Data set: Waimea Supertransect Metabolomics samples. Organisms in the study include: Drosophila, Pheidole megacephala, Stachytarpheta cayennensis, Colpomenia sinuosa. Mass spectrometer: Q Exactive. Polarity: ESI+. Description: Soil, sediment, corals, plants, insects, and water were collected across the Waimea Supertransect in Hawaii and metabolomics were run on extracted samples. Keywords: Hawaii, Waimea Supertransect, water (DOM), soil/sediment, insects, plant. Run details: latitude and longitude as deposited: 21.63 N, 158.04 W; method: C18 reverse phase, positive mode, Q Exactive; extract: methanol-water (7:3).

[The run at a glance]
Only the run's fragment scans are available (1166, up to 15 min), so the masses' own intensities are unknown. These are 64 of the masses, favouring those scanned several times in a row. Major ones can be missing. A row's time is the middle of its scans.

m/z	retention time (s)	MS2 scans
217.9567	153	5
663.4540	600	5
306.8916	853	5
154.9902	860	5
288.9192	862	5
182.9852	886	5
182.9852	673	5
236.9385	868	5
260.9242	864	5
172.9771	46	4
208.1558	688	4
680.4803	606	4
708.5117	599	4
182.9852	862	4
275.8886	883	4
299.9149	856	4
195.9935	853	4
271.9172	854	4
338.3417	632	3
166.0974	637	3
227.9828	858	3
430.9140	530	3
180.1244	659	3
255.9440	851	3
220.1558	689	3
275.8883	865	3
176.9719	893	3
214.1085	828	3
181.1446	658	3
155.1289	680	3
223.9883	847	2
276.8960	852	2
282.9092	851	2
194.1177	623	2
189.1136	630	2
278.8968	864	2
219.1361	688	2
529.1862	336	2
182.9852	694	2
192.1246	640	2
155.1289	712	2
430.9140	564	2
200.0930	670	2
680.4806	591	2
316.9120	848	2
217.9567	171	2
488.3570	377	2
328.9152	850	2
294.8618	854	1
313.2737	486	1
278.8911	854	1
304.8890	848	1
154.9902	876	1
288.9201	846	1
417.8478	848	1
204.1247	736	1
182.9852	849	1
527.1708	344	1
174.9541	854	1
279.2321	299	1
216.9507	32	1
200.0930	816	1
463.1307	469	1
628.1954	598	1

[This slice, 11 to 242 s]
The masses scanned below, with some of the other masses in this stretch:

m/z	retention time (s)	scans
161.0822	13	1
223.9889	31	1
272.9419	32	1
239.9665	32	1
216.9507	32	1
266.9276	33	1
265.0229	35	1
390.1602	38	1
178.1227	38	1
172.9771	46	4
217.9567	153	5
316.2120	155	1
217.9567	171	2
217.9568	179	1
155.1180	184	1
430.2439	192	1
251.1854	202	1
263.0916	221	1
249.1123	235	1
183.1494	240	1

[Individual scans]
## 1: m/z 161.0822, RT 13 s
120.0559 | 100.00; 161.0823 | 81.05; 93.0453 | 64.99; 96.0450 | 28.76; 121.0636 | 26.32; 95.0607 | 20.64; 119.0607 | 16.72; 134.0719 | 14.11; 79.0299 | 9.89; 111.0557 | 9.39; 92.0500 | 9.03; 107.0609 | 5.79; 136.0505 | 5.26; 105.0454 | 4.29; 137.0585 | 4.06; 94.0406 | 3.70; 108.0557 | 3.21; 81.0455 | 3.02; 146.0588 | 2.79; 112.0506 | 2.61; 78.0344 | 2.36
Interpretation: Composition C8H9N4+; not identified further. Estimated probability 1.00.
Fragment ions: 79.0299: C4H3N2+; 92.0500: C6H6N+; 93.0453: C5H5N2+; 95.0607: C5H7N2+; 105.0454: C6H5N2+; 107.0609: C6H7N2+; 119.0607: C7H7N2+; 120.0559: C6H6N3+; 121.0636: C6H7N3+•; 134.0719: C7H8N3+; 161.0823: C8H9N4+ (precursor)

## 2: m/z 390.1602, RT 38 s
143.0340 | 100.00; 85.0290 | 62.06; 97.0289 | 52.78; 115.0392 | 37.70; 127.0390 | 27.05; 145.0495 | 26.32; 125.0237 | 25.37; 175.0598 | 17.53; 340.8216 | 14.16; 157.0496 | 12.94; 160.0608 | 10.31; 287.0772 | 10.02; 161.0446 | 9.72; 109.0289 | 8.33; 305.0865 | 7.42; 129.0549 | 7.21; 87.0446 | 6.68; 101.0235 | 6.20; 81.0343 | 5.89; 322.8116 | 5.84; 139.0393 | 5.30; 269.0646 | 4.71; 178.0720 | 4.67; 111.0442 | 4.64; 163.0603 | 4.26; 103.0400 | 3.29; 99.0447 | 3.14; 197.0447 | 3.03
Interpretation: C13H28NO12+; most likely C13H24O12 as [M+NH4]+. No structure assigned. Estimated probability 0.99.
Fragment ions: 81.0343: C5H5O+; 85.0290: C4H5O2+; 87.0446: C4H7O2+; 97.0289: C5H5O2+; 101.0235: C4H5O3+; 109.0289: C6H5O2+; 111.0442: C6H7O2+; 115.0392: C5H7O3+; 125.0237: C6H5O3+; 127.0390: C6H7O3+; 129.0549: C6H9O3+; 139.0393: C7H7O3+; 143.0340: C6H7O4+; 145.0495: C6H9O4+; 157.0496: C7H9O4+; 160.0608: C6H10NO4+; 161.0446: C6H9O5+; 163.0603: C6H11O5+; 175.0598: C7H11O5+; 178.0720: C6H12NO5+; 287.0772: C12H15O8+

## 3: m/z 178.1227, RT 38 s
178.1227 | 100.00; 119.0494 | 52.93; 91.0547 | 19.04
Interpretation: Composition C11H16NO+; not identified further. Estimated probability 1.00.
Chance of each structure for C11H16NO [M]+: trimethyl(phenacyl)azanium, C[N+](C)(C)CC(=O)c1ccccc1 (51%); not listed (49%)
Fragment ions: 91.0547: C7H7+; 119.0494: C8H7O+; 178.1227: C11H16NO+ (precursor)

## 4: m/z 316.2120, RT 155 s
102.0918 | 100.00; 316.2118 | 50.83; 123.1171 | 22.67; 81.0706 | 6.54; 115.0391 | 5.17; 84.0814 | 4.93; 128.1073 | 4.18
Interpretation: C16H30NO5+; most likely C16H29NO5 as [M+H]+. No structure assigned. Estimated probability 0.91.
Chance of each structure for C16H29NO5 [M+H]+: COC(=O)CCC(=O)OCCN1C(C)(C)CC(O)CC1(C)C (11%); CC1(C)CC(OC(=O)CCCC(=O)O)CC(C)(C)N1CCO (in silico) (3%); COC(=O)CCC(=O)OC1CC(C)(C)N(CCO)C(C)(C)C1 (in silico) (3%); not listed (83%)
Fragment ions: 81.0706: C6H9+; 84.0814: C5H10N+; 102.0918: C5H12NO+; 115.0391: C5H7O3+; 123.1171: C9H15+; 128.1073: C7H14NO+; 316.2118: C16H30NO5+ (precursor)

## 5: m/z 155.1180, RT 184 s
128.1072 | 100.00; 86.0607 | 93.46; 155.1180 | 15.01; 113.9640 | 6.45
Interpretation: C8H15N2O+; most likely C8H14N2O as [M+H]+. No structure assigned. Estimated probability 0.90.
Chance of each structure for C8H14N2O [M+H]+: 4-propan-2-ylmorpholine-3-carbonitrile, CC(C)N1CCOCC1C#N (14%); 2-methyl-2-morpholin-4-ylpropanenitrile, CC(C)(C#N)N1CCOCC1 (3%); not listed (83%)
Fragment ions: 86.0607: C4H8NO+; 128.1072: C7H14NO+; 155.1180: C8H15N2O+ (precursor)

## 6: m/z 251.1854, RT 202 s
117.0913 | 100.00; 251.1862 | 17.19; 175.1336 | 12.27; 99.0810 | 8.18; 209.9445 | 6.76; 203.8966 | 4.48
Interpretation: C12H27O5+; most likely C12H26O5 as [M+H]+. No structure assigned. Estimated probability 0.98.
Chance of each structure for C12H26O5 [M+H]+: CC(O)COCC(C)OC(C)COCC(C)O (29%); Tetrapropylene glycol, CC(O)COC(C)COC(C)COC(C)CO (18%); CC(O)COC(C)COCC(C)OCC(C)O (17%); 1-[2-[2-(2-hydroxypropoxy)propoxy]propoxy]propan-2-ol, CC(O)COCC(C)OCC(C)OCC(C)O (9%); 3-[3-[3-(3-hydroxypropoxy)propoxy]propoxy]propan-1-ol, OCCCOCCCOCCCOCCCO (9%); not listed (18%)
Fragment ions: 99.0810: C6H11O+; 117.0913: C6H13O2+; 175.1336: C9H19O3+; 251.1862: C12H27O5+ (precursor)

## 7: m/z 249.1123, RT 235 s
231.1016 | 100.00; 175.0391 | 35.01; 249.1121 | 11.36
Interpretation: C14H17O4+; most likely C14H16O4 as [M+H]+. No structure assigned. Estimated probability 0.90.
Chance of each structure for C14H16O4 [M+H]+: 3-hydroxy-2-(5-hydroxypentyl)chromen-4-one, O=c1c(O)c(CCCCCO)oc2ccccc12 (12%); 7-hydroxy-3-(3-hydroxy-3-methylbutyl)chromen-2-one, CC(C)(O)CCc1cc2ccc(O)cc2oc1=O (10%); CC(C)(O)CCc1cc2ccc(=O)oc2cc1O (9%); not listed (69%)
Fragment ions: 175.0391: C10H7O3+; 231.1016: C14H15O3+; 249.1121: C14H17O4+ (precursor)

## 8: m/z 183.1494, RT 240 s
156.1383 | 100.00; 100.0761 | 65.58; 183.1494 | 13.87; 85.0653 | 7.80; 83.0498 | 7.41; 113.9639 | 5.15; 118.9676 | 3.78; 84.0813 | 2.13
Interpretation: Composition C10H19N2O+; not identified further. Estimated probability 0.99.
Fragment ions: 83.0498: C5H7O+; 85.0653: C5H9O+; 100.0761: C5H10NO+; 156.1383: C9H18NO+; 183.1494: C10H19N2O+ (precursor)

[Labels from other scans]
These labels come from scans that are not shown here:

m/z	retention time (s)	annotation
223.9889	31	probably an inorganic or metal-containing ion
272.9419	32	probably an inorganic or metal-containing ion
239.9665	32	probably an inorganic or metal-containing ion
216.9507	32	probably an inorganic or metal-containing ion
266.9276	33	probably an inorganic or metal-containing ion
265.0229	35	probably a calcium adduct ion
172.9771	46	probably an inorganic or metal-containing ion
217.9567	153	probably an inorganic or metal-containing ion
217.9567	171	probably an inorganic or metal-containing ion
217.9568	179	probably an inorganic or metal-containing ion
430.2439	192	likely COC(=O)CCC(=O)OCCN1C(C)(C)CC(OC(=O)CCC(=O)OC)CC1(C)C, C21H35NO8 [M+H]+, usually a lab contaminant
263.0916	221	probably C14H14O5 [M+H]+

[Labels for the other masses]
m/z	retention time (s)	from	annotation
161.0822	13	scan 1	C8H9N4+
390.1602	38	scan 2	probably C13H24O12 [M+NH4]+
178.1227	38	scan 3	C11H16NO+
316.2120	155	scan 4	probably C16H29NO5 [M+H]+
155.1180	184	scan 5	probably C8H14N2O [M+H]+
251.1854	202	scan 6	probably C12H26O5 [M+H]+
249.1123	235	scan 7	probably C14H16O4 [M+H]+
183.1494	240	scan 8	C10H19N2O+